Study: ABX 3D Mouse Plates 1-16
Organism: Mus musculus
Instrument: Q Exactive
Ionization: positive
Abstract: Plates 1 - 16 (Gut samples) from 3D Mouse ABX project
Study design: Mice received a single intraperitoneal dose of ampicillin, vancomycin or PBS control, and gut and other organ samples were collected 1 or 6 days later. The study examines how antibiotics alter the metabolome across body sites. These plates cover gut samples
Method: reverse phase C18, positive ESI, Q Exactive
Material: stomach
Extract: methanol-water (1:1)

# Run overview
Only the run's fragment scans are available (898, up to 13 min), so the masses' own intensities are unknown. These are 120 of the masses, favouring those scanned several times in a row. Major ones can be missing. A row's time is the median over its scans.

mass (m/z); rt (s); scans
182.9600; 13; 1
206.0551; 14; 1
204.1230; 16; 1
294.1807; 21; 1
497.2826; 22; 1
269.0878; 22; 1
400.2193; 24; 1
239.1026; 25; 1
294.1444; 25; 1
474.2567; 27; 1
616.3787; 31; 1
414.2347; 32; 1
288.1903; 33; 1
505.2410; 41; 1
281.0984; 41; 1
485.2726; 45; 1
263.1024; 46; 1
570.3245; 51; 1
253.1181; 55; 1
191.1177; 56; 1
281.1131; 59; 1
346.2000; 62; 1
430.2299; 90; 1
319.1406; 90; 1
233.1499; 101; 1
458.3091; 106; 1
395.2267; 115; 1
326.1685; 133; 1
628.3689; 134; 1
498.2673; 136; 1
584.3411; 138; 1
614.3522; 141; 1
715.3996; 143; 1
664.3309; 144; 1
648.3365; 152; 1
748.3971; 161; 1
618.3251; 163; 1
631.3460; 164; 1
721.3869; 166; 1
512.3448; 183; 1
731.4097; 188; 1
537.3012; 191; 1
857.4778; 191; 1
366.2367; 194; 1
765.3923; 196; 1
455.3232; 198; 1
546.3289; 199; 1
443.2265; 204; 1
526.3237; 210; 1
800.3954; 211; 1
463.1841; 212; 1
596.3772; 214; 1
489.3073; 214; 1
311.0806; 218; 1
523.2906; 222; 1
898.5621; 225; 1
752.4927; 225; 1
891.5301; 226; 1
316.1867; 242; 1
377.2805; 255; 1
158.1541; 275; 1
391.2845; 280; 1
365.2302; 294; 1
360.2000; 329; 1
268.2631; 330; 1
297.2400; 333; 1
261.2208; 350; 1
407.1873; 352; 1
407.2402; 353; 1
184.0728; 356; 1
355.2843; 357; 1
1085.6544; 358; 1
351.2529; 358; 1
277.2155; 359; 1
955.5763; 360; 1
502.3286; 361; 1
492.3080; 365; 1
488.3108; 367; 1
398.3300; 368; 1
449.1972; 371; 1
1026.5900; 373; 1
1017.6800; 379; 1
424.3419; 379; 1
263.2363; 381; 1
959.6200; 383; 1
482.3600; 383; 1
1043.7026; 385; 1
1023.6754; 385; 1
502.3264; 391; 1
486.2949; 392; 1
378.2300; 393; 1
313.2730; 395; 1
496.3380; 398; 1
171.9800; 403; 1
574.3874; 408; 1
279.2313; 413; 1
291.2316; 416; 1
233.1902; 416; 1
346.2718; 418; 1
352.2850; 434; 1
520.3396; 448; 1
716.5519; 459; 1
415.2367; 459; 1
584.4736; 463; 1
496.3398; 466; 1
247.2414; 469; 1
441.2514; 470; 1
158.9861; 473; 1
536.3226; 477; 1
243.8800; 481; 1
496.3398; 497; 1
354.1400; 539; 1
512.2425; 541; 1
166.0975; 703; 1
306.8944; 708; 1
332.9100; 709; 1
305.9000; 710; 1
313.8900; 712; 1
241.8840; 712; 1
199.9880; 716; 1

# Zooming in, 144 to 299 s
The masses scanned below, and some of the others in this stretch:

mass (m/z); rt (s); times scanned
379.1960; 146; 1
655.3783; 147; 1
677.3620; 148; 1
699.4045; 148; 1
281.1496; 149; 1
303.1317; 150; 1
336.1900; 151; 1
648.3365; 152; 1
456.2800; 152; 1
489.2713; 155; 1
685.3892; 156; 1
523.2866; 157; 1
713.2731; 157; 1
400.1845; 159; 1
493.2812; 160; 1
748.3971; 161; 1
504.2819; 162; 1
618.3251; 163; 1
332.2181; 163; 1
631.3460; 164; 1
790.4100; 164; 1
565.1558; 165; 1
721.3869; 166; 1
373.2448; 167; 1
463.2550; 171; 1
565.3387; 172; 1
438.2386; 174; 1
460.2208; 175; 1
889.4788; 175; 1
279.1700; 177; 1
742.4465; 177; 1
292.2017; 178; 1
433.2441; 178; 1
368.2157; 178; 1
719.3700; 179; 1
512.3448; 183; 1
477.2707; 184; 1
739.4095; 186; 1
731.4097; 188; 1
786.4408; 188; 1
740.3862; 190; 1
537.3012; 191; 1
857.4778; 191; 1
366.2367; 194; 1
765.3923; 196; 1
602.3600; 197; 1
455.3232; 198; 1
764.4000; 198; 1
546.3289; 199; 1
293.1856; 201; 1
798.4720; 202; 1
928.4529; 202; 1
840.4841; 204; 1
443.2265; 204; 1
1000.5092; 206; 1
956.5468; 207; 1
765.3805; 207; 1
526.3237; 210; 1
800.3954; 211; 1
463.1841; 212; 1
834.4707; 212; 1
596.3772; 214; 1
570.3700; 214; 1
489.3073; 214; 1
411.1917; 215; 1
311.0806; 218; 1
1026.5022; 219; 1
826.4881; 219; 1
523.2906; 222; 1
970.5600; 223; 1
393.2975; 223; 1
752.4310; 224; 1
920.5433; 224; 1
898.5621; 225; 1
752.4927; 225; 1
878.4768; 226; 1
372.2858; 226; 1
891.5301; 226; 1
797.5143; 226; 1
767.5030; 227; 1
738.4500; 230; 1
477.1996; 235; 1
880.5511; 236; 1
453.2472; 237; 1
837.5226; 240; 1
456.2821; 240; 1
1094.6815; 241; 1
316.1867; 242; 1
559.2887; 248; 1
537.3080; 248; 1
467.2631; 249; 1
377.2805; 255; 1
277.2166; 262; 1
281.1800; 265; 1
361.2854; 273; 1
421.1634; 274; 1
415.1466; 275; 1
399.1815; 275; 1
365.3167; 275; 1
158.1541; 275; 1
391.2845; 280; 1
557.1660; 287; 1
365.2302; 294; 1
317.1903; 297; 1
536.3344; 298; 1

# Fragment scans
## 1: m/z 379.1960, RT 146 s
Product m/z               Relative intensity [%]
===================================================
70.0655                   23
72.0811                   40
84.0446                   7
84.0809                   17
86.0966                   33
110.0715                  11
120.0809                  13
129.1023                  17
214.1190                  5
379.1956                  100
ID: Low-mass fragments fit 129.1023 C6H13N2O+, 120.0809 C8H10N+, 110.0715 C5H8N3+, 86.0966 C5H12N+, 84.0809 C5H10N+, 84.0446 C4H6NO+, 72.0811 C4H10N+, 70.0655 C4H8N+. Tentative formulas, best first: C18H27N4O5+ 0.17.

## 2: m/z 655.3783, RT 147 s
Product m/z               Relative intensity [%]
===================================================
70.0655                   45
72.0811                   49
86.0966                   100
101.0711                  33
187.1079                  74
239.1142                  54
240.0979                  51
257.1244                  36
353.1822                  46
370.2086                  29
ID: Best ion formula, uncertain: C29H51N8O9+. Confidence 0.69.
Peak assignments:
70.0655 C4H8N+
72.0811 C4H10N+
86.0966 C5H12N+
101.0711 C4H9N2O+
187.1079 C8H15N2O3+
239.1142 C10H15N4O3+
240.0979 C10H14N3O4+

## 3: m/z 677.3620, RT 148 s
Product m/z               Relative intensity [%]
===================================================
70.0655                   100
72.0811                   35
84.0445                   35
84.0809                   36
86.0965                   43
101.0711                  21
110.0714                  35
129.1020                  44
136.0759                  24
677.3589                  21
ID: Low-mass fragments fit 136.0759 C8H10NO+, 110.0714 C5H8N3+, 101.0711 C4H9N2O+, 86.0965 C5H12N+, 84.0809 C5H10N+, 84.0445 C4H6NO+, 72.0811 C4H10N+, 70.0655 C4H8N+.

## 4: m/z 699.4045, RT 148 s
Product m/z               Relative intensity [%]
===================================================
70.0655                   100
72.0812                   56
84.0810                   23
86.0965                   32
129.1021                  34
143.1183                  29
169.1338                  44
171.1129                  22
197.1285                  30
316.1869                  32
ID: Low-mass fragments fit 171.1129 C8H15N2O2+, 169.1338 C9H17N2O+, 143.1183 C7H15N2O+, 129.1021 C6H13N2O+, 86.0965 C5H12N+, 84.0810 C5H10N+, 72.0812 C4H10N+, 70.0655 C4H8N+.

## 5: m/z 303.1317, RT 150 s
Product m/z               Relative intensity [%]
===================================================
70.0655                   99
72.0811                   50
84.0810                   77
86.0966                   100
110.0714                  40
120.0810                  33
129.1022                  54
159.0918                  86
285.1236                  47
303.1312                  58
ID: C14H20N2NaO4+; most likely C14H20N2O4 as [M+Na]+. No structure assigned. A better scan would help confirm this. Confidence 0.74.
Ranked candidates for C14H20N2O4 [M+Na]+:
COC(=O)C(Cc1ccccc1)NC(=O)C(N)C(C)O (in silico) (0.12)
none of these (0.88)
Peak assignments:
70.0655 C4H8N+
72.0811 C4H10N+
84.0810 C5H10N+
86.0966 C5H12N+
120.0810 C8H10N+ (C6H10NNaO4 lost)
129.1022 C6H13N2O+ (C8H7NaO3 lost)
159.0918 C10H11N2+ (C4H9NaO4 lost)
303.1312 C14H20N2NaO4+ (precursor)

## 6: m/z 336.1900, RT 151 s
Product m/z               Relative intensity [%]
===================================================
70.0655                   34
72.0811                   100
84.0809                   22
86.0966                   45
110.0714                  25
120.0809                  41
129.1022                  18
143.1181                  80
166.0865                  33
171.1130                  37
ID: Tentatively Ala-Val-Phe, CC(N)C(=O)NC(C(=O)NC(Cc1ccccc1)C(=O)O)C(C)C or a related isomer (C17H25N3O4, [M+H]+). Confidence 0.53. Likely class: Polypeptides.
Ranked candidates for C17H25N3O4 [M+H]+:
Ala-Val-Phe, CC(N)C(=O)NC(C(=O)NC(Cc1ccccc1)C(=O)O)C(C)C (0.25)
Val-Ala-Phe, CC(NC(=O)C(N)C(C)C)C(=O)NC(Cc1ccccc1)C(=O)O (0.07)
none of these (0.68)
Peak assignments:
70.0655 C4H8N+
72.0811 C4H10N+
84.0809 C5H10N+
86.0966 C5H12N+
110.0714 C5H8N3+
120.0809 C8H10N+
129.1022 C6H13N2O+
143.1181 C7H15N2O+ (C10H11NO3 lost)
166.0865 C9H12NO2+ (C8H14N2O2 lost)
171.1130 C8H15N2O2+ (C9H11NO2 lost)

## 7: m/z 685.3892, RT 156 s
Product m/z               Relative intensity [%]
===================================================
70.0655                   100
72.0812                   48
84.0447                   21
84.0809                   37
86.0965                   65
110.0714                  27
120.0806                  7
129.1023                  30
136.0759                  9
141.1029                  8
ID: Best ion formula, uncertain: C30H53N8O10+. This ion alone may not settle the call. Confidence 0.54.
Peak assignments:
70.0655 C4H8N+
72.0812 C4H10N+
84.0447 C4H6NO+
84.0809 C5H10N+
86.0965 C5H12N+
110.0714 C5H8N3+
120.0806 C8H10N+
129.1023 C6H13N2O+
136.0759 C8H10NO+
141.1029 C7H13N2O+

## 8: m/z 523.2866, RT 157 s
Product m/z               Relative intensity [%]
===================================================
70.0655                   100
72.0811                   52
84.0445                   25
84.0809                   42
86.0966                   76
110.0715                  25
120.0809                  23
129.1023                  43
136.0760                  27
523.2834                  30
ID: Low-mass fragments fit 136.0760 C8H10NO+, 129.1023 C6H13N2O+, 120.0809 C8H10N+, 110.0715 C5H8N3+, 86.0966 C5H12N+, 84.0809 C5H10N+, 84.0445 C4H6NO+, 72.0811 C4H10N+, 70.0655 C4H8N+. Tentative formulas, best first: C23H43N2O11+ 0.38.

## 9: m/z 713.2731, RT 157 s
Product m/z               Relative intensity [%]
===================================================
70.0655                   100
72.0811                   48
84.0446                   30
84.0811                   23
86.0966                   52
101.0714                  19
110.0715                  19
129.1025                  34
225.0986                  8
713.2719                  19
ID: Best ion formula, uncertain: C31H42N6NaO12+. This ion alone may not settle the call. Confidence 0.72.
Peak assignments:
70.0655 C4H8N+
72.0811 C4H10N+
84.0446 C4H6NO+
84.0811 C5H10N+
86.0966 C5H12N+
101.0714 C4H9N2O+
110.0715 C5H8N3+
129.1025 C6H13N2O+
225.0986 C9H13N4O3+
713.2719 C31H42N6NaO12+ (precursor)

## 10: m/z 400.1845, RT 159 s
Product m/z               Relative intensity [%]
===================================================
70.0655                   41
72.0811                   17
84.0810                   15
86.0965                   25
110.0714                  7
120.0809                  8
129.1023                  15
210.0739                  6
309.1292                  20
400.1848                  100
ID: Best ion formula, uncertain: C19H27N3NaO5+. A better scan would help confirm this. Confidence 0.69.
Peak assignments:
70.0655 C4H8N+
72.0811 C4H10N+
84.0810 C5H10N+
86.0965 C5H12N+
110.0714 C5H8N3+
120.0809 C8H10N+
129.1023 C6H13N2O+
210.0739 C8H13NNaO4+ (C11H14N2O lost)
309.1292 C12H20N3NaO5+•
400.1848 C19H27N3NaO5+ (precursor)

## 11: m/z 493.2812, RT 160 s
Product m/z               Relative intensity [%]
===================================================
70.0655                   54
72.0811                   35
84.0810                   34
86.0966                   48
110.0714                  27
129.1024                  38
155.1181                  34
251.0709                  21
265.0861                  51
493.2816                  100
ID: Best ion formula, uncertain: C28H37N4O4+. Confidence 0.50.
Ranked candidates for C28H36N4O4 [M+H]+:
O=C1C2c3cc(ccc3OC2c2ccc(O)cc2)C2CC(O)=NCCCN1CCCCNCCCN2 (0.21)
none of these (0.79)
Peak assignments:
70.0655 C4H8N+
72.0811 C4H10N+
84.0810 C5H10N+
86.0966 C5H12N+
110.0714 C5H8N3+
129.1024 C6H13N2O+
155.1181 C8H15N2O+
251.0709 C16H11O3+
265.0861 C17H13O3+
493.2816 C28H37N4O4+ (precursor)

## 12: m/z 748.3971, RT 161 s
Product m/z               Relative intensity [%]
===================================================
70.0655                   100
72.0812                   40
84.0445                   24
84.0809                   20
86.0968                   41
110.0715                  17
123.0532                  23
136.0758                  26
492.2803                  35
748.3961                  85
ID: Low-mass fragments fit 136.0758 C8H10NO+, 110.0715 C5H8N3+, 86.0968 C5H12N+, 84.0809 C5H10N+, 84.0445 C4H6NO+, 72.0812 C4H10N+, 70.0655 C4H8N+.

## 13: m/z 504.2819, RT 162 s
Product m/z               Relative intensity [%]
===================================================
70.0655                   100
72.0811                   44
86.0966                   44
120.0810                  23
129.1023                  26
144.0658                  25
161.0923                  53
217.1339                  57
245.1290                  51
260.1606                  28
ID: C25H38N5O6+; most likely C25H37N5O6 as [M+H]+. No structure assigned. Confidence 0.89. Likely class: Polypeptides.
Ranked candidates for C25H37N5O6 [M+H]+:
CC(C)CC(N)C(=O)N1CCCC1C(=O)NC(Cc1ccccc1)C(=O)NC(CCC(N)=O)C(=O)O (in silico) (0.17)
CCC(C)C(N)C(=O)N1CCCC1C(=O)NC(Cc1ccccc1)C(=O)NC(CCC(N)=O)C(=O)O (in silico) (0.04)
none of these (0.79)
Peak assignments:
70.0655 C4H8N+
72.0811 C4H10N+
86.0966 C5H12N+
120.0810 C8H10N+
129.1023 C6H13N2O+
144.0658 C6H10NO3+
161.0923 C6H13N2O3+
217.1339 C13H17N2O+
245.1290 C14H17N2O2+
260.1606 C11H22N3O4+

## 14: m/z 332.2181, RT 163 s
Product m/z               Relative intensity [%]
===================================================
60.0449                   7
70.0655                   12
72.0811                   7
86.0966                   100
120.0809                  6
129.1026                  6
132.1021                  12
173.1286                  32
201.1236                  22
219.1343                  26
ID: C15H30N3O5+; most likely C15H29N3O5 as [M+H]+. No structure assigned. Confidence 0.99.
Ranked candidates for C15H29N3O5 [M+H]+:
Ile-Ser-Ile, CCC(C)C(N)C(=O)NC(CO)C(=O)NC(C(=O)O)C(C)CC (0.11)
Leu-Ser-Leu, CC(C)CC(N)C(=O)NC(CO)C(=O)NC(CC(C)C)C(=O)O (0.06)
Ile-Ser-Leu, CCC(C)C(N)C(=O)NC(CO)C(=O)NC(CC(C)C)C(=O)O (0.04)
Leu-Ser-Ile, CCC(C)C(NC(=O)C(CO)NC(=O)C(N)CC(C)C)C(=O)O (0.04)
none of these (0.75)
Peak assignments:
60.0449 C2H6NO+
70.0655 C4H8N+
72.0811 C4H10N+
86.0966 C5H12N+
120.0809 C8H10N+
129.1026 C6H13N2O+
132.1021 C6H14NO2+
173.1286 C8H17N2O2+ (C7H13NO3 lost)
201.1236 C9H17N2O3+ (C6H13NO2 lost)
219.1343 C9H19N2O4+ (C6H11NO lost)

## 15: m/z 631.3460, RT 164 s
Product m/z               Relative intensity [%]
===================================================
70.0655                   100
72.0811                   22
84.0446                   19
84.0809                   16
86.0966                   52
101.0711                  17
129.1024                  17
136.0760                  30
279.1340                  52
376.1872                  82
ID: Low-mass fragments fit 136.0760 C8H10NO+, 129.1024 C6H13N2O+, 101.0711 C4H9N2O+, 86.0966 C5H12N+, 84.0809 C5H10N+, 84.0446 C4H6NO+, 72.0811 C4H10N+, 70.0655 C4H8N+.

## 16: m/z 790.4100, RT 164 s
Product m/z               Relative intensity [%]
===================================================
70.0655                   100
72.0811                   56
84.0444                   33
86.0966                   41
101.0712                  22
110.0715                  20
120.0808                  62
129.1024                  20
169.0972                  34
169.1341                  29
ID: Best ion formula, uncertain: C36H56N9O11+. Confidence 0.68.
Ranked candidates for C36H55N9O11 [M+H]+:
CC(C)CC(NC(=O)C(C)NC(=O)C1CCCN1C(=O)C(CO)NC(=O)C(CCC(N)=O)NC(=O)C(CCC(N)=O)NC(=O)C(N)Cc1ccccc1)C(=O)O (in silico) (0.11)
none of these (0.89)
Peak assignments:
70.0655 C4H8N+
72.0811 C4H10N+
84.0444 C4H6NO+
86.0966 C5H12N+
101.0712 C4H9N2O+
110.0715 C5H8N3+
120.0808 C8H10N+
129.1024 C6H13N2O+
169.0972 C8H13N2O2+
169.1341 C9H17N2O+

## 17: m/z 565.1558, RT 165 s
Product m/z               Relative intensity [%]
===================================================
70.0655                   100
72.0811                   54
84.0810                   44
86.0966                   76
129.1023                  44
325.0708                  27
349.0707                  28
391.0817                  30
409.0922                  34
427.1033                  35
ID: Low-mass fragments fit 129.1023 C6H13N2O+, 86.0966 C5H12N+, 84.0810 C5H10N+, 72.0811 C4H10N+, 70.0655 C4H8N+.

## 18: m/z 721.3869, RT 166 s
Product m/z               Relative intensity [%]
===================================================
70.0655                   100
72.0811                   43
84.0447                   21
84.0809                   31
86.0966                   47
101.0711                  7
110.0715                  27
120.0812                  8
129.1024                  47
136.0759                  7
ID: Low-mass fragments fit 136.0759 C8H10NO+, 129.1024 C6H13N2O+, 120.0812 C8H10N+, 110.0715 C5H8N3+, 101.0711 C4H9N2O+, 86.0966 C5H12N+, 84.0809 C5H10N+, 84.0447 C4H6NO+, 72.0811 C4H10N+, 70.0655 C4H8N+.

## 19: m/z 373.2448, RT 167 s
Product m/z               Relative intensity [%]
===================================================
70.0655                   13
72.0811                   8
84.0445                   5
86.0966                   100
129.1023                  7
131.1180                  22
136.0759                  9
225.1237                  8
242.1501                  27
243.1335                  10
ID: Tentatively Gln-Leu-Ile, CCC(C)C(NC(=O)C(CC(C)C)NC(=O)C(N)CCC(N)=O)C(=O)O or a related isomer (C17H32N4O5, [M+H]+). Confidence 0.51.
Peak assignments:
70.0655 C4H8N+
72.0811 C4H10N+
84.0445 C4H6NO+
86.0966 C5H12N+
129.1023 C6H13N2O+
131.1180 C6H15N2O+
136.0759 C8H10NO+
225.1237 C11H17N2O3+ (C6H16N2O2 lost)
242.1501 C11H20N3O3+ (C6H13NO2 lost)
243.1335 C11H19N2O4+ (C6H14N2O lost)

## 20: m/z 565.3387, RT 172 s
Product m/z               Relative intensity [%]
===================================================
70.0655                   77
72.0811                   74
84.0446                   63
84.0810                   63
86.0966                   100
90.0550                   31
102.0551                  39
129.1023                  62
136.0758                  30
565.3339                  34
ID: Low-mass fragments fit 136.0758 C8H10NO+, 129.1023 C6H13N2O+, 102.0551 C4H8NO2+, 90.0550 C3H8NO2+, 86.0966 C5H12N+, 84.0810 C5H10N+, 84.0446 C4H6NO+, 72.0811 C4H10N+, 70.0655 C4H8N+. Tentative formulas, best first: C32H45N4O5+ 0.14.

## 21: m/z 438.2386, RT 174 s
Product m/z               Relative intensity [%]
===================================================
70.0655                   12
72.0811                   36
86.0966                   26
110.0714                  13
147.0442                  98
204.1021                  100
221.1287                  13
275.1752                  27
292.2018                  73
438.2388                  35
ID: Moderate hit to Dicoumaroyl Spermidine, O=C(C=Cc1ccc(O)cc1)NCCCCNCCCNC(=O)C=Cc1ccc(O)cc1; C25H31N3O4 as [M+H]+. The formula is firmer than the structure.
Peak assignments:
72.0811 C4H10N+
147.0442 C9H7O2+
204.1021 C12H14NO2+
221.1287 C12H17N2O2+
275.1752 C16H23N2O2+ (C9H9NO2 lost)
292.2018 C16H26N3O2+ (C9H6O2 lost)
438.2388 C25H32N3O4+ (precursor)

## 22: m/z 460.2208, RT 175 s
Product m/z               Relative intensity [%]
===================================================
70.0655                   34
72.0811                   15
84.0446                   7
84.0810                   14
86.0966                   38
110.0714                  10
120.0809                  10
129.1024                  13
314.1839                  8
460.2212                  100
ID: Comes out with scan 21, and the two masses fit one molecule, C25H31N3O4, as [M+H]+ there and [M+Na]+ here. So this ion is probably C25H31N3NaO4+.
Ranked candidates for C25H31N3O4 [M+Na]+:
Dicoumaroyl Spermidine, O=C(C=Cc1ccc(O)cc1)NCCCCNCCCNC(=O)C=Cc1ccc(O)cc1 (0.14)
O=C1CC(c2ccc(O)cc2)NCCCN(C(=O)C=Cc2ccc(O)cc2)CCCCN1 (0.13)
Lunarine, O=C1CCC23C=CC(=O)NCCCCNCCCNC(=O)C=Cc4ccc(c2c4)OC3C1 (0.08)
none of these (0.65)
Peak assignments:
70.0655 C4H8N+
72.0811 C4H10N+
84.0446 C4H6NO+
84.0810 C5H10N+
86.0966 C5H12N+
110.0714 C5H8N3+
120.0809 C8H10N+
129.1024 C6H13N2O+
314.1839 C16H25N3NaO2+ (C9H6O2 lost)
460.2212 C25H31N3NaO4+ (precursor)

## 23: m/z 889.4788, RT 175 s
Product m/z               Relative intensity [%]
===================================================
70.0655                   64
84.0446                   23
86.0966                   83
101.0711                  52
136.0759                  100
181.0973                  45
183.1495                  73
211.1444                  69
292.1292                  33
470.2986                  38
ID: C41H65N10O12+; most likely C41H64N10O12 as [M+H]+. No structure assigned. Confidence 0.89. Likely class: Polypeptides.
Peak assignments:
70.0655 C4H8N+
84.0446 C4H6NO+
86.0966 C5H12N+
101.0711 C4H9N2O+
136.0759 C8H10NO+
181.0973 C9H13N2O2+
183.1495 C10H19N2O+
211.1444 C11H19N2O2+
292.1292 C14H18N3O4+

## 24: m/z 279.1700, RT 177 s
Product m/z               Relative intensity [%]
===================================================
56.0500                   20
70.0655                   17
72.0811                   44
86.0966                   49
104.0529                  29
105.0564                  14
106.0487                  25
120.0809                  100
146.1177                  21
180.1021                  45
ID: C15H23N2O3+; most likely C15H22N2O3 as [M+H]+. No structure assigned. Confidence 0.88. Likely class: Carboxylic acids and derivatives.
Ranked candidates for C15H22N2O3 [M+H]+:
COC(=O)C(Cc1ccccc1)NC(=O)C(N)C(C)C (0.20)
H-Leu-Phe-OH, CC(C)CC(N)C(=O)NC(Cc1ccccc1)C(=O)O (0.03)
none of these (0.77)
Peak assignments:
56.0500 C3H6N+
70.0655 C4H8N+
72.0811 C4H10N+
86.0966 C5H12N+ (C10H11NO3 lost)
120.0809 C8H10N+ (C7H13NO3 lost)
146.1177 C7H16NO2+ (C8H7NO lost)
180.1021 C10H14NO2+ (C5H9NO lost)

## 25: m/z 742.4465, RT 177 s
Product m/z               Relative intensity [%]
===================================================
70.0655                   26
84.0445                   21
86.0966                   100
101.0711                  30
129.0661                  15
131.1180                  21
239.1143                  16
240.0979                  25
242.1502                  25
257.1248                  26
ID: Best ion formula, uncertain: C38H60N7O8+. A better scan would help confirm this. Confidence 0.58.
Peak assignments:
70.0655 C4H8N+
84.0445 C4H6NO+
86.0966 C5H12N+
101.0711 C4H9N2O+
129.0661 C5H9N2O2+
131.1180 C6H15N2O+
239.1143 C10H15N4O3+
240.0979 C10H14N3O4+
242.1502 C11H20N3O3+
257.1248 C10H17N4O4+

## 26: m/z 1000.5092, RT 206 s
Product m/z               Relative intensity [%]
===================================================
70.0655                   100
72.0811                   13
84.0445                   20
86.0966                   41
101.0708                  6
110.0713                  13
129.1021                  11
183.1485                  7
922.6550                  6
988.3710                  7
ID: Low-mass fragments fit 129.1021 C6H13N2O+, 110.0713 C5H8N3+, 101.0708 C4H9N2O+, 86.0966 C5H12N+, 84.0445 C4H6NO+, 72.0811 C4H10N+, 70.0655 C4H8N+.

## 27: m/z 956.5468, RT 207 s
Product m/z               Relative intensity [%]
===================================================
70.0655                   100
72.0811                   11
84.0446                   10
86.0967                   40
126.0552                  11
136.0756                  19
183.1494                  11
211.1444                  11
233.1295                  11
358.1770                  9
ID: Low-mass fragments fit 136.0756 C8H10NO+, 126.0552 C6H8NO2+, 86.0967 C5H12N+, 84.0446 C4H6NO+, 72.0811 C4H10N+, 70.0655 C4H8N+.

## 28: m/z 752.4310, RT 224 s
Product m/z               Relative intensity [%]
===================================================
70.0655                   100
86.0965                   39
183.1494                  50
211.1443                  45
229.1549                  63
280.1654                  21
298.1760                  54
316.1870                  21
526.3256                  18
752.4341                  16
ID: Low-mass fragments fit 86.0965 C5H12N+, 70.0655 C4H8N+.

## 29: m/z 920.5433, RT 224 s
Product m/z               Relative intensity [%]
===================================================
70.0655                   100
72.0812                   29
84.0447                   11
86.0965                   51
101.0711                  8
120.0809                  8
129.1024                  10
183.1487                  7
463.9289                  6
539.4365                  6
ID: Low-mass fragments fit 129.1024 C6H13N2O+, 120.0809 C8H10N+, 101.0711 C4H9N2O+, 86.0965 C5H12N+, 84.0447 C4H6NO+, 72.0812 C4H10N+, 70.0655 C4H8N+.

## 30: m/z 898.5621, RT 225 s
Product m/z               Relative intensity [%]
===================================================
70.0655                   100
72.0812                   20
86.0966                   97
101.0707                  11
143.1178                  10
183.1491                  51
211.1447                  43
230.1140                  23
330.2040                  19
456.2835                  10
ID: Low-mass fragments fit 143.1178 C7H15N2O+, 101.0707 C4H9N2O+, 86.0966 C5H12N+, 72.0812 C4H10N+, 70.0655 C4H8N+.

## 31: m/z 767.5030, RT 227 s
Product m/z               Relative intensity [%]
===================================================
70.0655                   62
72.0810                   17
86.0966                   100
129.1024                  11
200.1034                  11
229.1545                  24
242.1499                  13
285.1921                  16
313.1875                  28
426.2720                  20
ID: Low-mass fragments fit 129.1024 C6H13N2O+, 86.0966 C5H12N+, 72.0810 C4H10N+, 70.0655 C4H8N+.

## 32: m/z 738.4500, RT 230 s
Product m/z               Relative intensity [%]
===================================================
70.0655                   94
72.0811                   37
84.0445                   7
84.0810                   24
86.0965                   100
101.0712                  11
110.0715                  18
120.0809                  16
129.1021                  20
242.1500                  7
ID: Low-mass fragments fit 129.1021 C6H13N2O+, 120.0809 C8H10N+, 110.0715 C5H8N3+, 101.0712 C4H9N2O+, 86.0965 C5H12N+, 84.0810 C5H10N+, 84.0445 C4H6NO+, 72.0811 C4H10N+, 70.0655 C4H8N+.

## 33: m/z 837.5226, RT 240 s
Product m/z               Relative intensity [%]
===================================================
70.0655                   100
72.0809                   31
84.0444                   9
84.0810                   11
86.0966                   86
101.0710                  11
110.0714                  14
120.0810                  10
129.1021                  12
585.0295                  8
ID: Low-mass fragments fit 120.0810 C8H10N+, 110.0714 C5H8N3+, 101.0710 C4H9N2O+, 86.0966 C5H12N+, 84.0810 C5H10N+, 84.0444 C4H6NO+, 72.0809 C4H10N+, 70.0655 C4H8N+.

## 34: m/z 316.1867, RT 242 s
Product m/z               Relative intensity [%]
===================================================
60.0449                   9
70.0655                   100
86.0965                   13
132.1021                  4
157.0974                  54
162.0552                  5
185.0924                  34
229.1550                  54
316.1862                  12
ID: Composition C14H26N3O5+; not identified further. Confidence 1.00.
Peak assignments:
60.0449 C2H6NO+
70.0655 C4H8N+
86.0965 C5H12N+
132.1021 C6H14NO2+ (C8H12N2O3 lost)
157.0974 C7H13N2O2+ (C7H13NO3 lost)
162.0552 C9H8NO2+
185.0924 C8H13N2O3+ (C6H13NO2 lost)
229.1550 C11H21N2O3+ (C3H5NO2 lost)
316.1862 C14H26N3O5+ (precursor)

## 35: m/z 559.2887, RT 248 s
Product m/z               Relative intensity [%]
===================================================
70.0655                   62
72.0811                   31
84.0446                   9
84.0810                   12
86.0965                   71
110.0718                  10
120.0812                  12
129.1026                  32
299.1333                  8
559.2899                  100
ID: C30H40N4NaO5+; most likely C30H40N4O5 as [M+Na]+. No structure assigned. This ion alone may not settle the call. Confidence 0.92.
Peak assignments:
70.0655 C4H8N+
72.0811 C4H10N+
84.0446 C4H6NO+
84.0810 C5H10N+
86.0965 C5H12N+
110.0718 C5H8N3+
120.0812 C8H10N+
129.1026 C6H13N2O+
299.1333 C10H20N4NaO5+
559.2899 C30H40N4NaO5+ (precursor)

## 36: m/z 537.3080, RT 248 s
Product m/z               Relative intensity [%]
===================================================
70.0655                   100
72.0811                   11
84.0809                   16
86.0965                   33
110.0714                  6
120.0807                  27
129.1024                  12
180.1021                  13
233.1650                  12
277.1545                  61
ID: Comes out with scan 35, and the two masses fit one molecule, C30H40N4O5, as [M+Na]+ there and [M+H]+ here. So this ion is probably C30H41N4O5+.
Peak assignments:
70.0655 C4H8N+
72.0811 C4H10N+
84.0809 C5H10N+
86.0965 C5H12N+
110.0714 C5H8N3+
120.0807 C8H10N+
129.1024 C6H13N2O+
180.1021 C10H14NO2+
233.1650 C14H21N2O+
277.1545 C15H21N2O3+

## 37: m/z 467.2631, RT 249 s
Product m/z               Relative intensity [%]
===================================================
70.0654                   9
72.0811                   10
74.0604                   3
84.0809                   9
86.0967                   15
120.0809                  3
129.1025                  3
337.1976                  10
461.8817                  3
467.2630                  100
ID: C24H36N4NaO4+; most likely C24H36N4O4 as [M+Na]+. No structure assigned. This ion alone may not settle the call. Confidence 0.90.
Peak assignments:
70.0654 C4H8N+
72.0811 C4H10N+
74.0604 C3H8NO+
84.0809 C5H10N+
86.0967 C5H12N+
120.0809 C8H10N+
129.1025 C6H13N2O+
467.2630 C24H36N4NaO4+ (precursor)

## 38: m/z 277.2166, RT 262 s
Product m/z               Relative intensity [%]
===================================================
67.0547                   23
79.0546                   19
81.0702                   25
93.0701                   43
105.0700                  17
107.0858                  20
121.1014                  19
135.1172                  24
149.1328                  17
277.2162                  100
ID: [M+H-H2O]+ of FA 18:3;O, C18H30O3; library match, given at the level the spectrum supports. Only the carbons, unsaturation and extra oxygens of the chain are known. Compound class: fatty acid.
Peak assignments:
67.0547 C5H7+
79.0546 C6H7+ (C12H22O2 lost)
81.0702 C6H9+ (C12H20O2 lost)
93.0701 C7H9+ (C11H20O2 lost)
105.0700 C8H9+ (C10H20O2 lost)
107.0858 C8H11+ (C10H18O2 lost)
121.1014 C9H13+ (C9H16O2 lost)
135.1172 C10H15+ (C8H14O2 lost)
149.1328 C11H17+ (C7H12O2 lost)
277.2162 C18H29O2+ (precursor)

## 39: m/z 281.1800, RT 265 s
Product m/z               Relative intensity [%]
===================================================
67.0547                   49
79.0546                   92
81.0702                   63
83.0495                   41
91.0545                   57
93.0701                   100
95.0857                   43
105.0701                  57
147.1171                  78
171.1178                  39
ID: Low-mass fragments fit 147.1171 C11H15+, 105.0701 C8H9+, 95.0857 C7H11+, 93.0701 C7H9+, 91.0545 C7H7+, 81.0702 C6H9+, 79.0546 C6H7+, 67.0547 C5H7+.

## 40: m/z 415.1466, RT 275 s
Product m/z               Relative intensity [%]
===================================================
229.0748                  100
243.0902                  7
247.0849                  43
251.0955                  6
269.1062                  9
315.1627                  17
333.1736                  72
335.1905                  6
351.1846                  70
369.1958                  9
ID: Tentative formulas, best first: C17H27N4O4S2+ 0.11.

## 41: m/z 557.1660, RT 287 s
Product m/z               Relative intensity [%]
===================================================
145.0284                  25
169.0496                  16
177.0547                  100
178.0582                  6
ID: Composition C28H29O12+; not identified further. Confidence 0.91.
Peak assignments:
145.0284 C9H5O2+
169.0496 C8H9O4+
177.0547 C10H9O3+

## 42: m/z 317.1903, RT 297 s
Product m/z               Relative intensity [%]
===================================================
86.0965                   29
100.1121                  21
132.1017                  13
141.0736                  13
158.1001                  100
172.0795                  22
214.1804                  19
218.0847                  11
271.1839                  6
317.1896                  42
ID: C15H29N2O3S+; most likely C15H28N2O3S as [M+H]+. No structure assigned. Confidence 0.91. Likely class: Carboxylic acids and derivatives.
Peak assignments:
86.0965 C5H12N+
100.1121 C6H14N+
132.1017 C6H14NO2+ (C9H15NOS lost)
141.0736 C8H13S+ (C7H16N2O3 lost)
158.1001 C8H16NS+ (C7H13NO3 lost)
172.0795 C8H14NOS+ (C7H15NO2 lost)
214.1804 C12H24NO2+ (C3H5NOS lost)
218.0847 C9H16NO3S+ (C6H13N lost)
271.1839 C14H27N2OS+ (CH2O2 lost)
317.1896 C15H29N2O3S+ (precursor)

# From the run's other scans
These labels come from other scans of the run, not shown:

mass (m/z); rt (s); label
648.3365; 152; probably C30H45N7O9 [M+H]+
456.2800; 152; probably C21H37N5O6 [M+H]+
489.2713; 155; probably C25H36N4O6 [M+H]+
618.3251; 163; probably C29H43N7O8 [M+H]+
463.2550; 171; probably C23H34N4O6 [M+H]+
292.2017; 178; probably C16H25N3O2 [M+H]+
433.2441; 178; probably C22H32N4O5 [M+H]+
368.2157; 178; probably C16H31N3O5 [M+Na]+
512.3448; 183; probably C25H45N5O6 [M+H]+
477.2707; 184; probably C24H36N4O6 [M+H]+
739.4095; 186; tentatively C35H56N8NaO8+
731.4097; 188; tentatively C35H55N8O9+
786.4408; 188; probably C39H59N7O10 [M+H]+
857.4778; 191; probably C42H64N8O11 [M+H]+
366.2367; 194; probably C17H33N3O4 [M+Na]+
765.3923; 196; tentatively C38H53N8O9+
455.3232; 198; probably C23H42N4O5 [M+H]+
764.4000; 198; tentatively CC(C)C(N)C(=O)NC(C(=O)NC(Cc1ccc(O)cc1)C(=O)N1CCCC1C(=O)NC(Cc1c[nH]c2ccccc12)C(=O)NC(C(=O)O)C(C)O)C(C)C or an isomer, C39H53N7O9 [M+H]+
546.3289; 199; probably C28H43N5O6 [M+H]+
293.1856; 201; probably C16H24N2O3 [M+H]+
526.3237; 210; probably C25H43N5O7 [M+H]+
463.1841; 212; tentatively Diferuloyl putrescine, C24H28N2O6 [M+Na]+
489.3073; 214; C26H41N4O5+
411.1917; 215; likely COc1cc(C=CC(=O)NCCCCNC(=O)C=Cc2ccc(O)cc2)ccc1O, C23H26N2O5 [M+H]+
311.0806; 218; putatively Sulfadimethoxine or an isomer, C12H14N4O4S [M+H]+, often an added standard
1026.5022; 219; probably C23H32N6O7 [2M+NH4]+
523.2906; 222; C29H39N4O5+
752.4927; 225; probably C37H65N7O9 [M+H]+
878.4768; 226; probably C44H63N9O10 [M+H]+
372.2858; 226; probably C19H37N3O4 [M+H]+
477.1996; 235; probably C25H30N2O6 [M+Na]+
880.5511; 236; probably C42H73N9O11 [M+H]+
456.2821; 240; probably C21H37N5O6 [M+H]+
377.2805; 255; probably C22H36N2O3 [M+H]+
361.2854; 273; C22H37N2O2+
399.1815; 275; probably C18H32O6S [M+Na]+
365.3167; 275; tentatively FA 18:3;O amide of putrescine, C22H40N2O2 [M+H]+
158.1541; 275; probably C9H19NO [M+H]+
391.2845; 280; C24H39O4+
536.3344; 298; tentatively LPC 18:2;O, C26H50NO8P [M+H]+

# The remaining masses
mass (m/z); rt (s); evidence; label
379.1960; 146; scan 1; unlabelled
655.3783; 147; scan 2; tentatively C29H51N8O9+
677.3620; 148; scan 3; unlabelled
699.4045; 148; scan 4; unlabelled
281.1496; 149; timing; probably [M+H]+ of the molecule that gives 303.1317 (C14H20N2O4)
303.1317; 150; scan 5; probably C14H20N2O4 [M+Na]+
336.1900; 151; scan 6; tentatively Ala-Val-Phe or an isomer, C17H25N3O4 [M+H]+
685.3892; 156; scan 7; tentatively C30H53N8O10+
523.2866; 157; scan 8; unlabelled
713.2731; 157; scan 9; tentatively C31H42N6NaO12+
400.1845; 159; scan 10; tentatively C19H27N3NaO5+
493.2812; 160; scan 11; tentatively C28H37N4O4+
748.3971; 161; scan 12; unlabelled
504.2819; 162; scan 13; probably C25H37N5O6 [M+H]+
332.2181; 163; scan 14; probably C15H29N3O5 [M+H]+
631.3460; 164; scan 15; unlabelled
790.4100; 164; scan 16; tentatively C36H56N9O11+
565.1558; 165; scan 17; unlabelled
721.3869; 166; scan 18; unlabelled
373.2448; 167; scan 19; tentatively Gln-Leu-Ile or an isomer, C17H32N4O5 [M+H]+
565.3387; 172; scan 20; unlabelled
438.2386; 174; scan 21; tentatively Dicoumaroyl Spermidine or an isomer, C25H31N3O4 [M+H]+
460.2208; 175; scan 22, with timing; probably [M+Na]+ of the molecule that gives 438.2386 (tentatively Dicoumaroyl Spermidine or an isomer)
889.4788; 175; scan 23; probably C41H64N10O12 [M+H]+
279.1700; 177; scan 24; probably C15H22N2O3 [M+H]+
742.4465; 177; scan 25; tentatively C38H60N7O8+
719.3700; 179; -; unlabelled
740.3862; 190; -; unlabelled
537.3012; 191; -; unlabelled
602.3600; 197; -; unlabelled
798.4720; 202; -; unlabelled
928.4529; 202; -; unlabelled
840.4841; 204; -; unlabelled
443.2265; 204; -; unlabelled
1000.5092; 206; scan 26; unlabelled
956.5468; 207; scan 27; unlabelled
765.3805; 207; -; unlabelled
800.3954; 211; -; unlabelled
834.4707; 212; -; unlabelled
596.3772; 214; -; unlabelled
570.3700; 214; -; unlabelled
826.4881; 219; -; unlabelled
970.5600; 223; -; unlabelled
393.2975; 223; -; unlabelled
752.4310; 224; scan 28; unlabelled
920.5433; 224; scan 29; unlabelled
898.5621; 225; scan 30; unlabelled
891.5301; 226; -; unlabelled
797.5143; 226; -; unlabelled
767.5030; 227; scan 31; unlabelled
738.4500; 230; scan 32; unlabelled
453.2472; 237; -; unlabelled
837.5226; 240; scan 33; unlabelled
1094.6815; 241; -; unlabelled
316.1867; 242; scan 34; C14H26N3O5+
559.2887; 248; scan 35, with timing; probably [M+Na]+ of the molecule that gives 537.3080 (C30H40N4O5)
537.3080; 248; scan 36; probably C30H40N4O5 [M+H]+
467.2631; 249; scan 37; probably C24H36N4O4 [M+Na]+
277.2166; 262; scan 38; putatively FA 18:3;O, C18H30O3 [M+H-H2O]+
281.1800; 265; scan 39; unlabelled
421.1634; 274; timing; probably [M+2Na-H]+ of the molecule that gives 399.1815 (C18H32O6S)
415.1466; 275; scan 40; unlabelled
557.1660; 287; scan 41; C28H29O12+
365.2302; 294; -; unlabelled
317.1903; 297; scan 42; probably C15H28N2O3S [M+H]+

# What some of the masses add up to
- At 150 s, 2 masses probably come from one molecule, C14H20N2O4: 303.1317 [M+Na]+ and 281.1496 [M+H]+.
- At 174 s, 2 masses probably come from one molecule, tentatively Dicoumaroyl Spermidine or an isomer (C25H31N3O4): 438.2386 [M+H]+ and 460.2208 [M+Na]+.
- At 248 s, 2 masses probably come from one molecule, C30H40N4O5: 537.3080 [M+H]+ and 559.2887 [M+Na]+.
- At 275 s, 2 masses probably come from one molecule, C18H32O6S: 399.1815 [M+Na]+ and 421.1634 [M+2Na-H]+.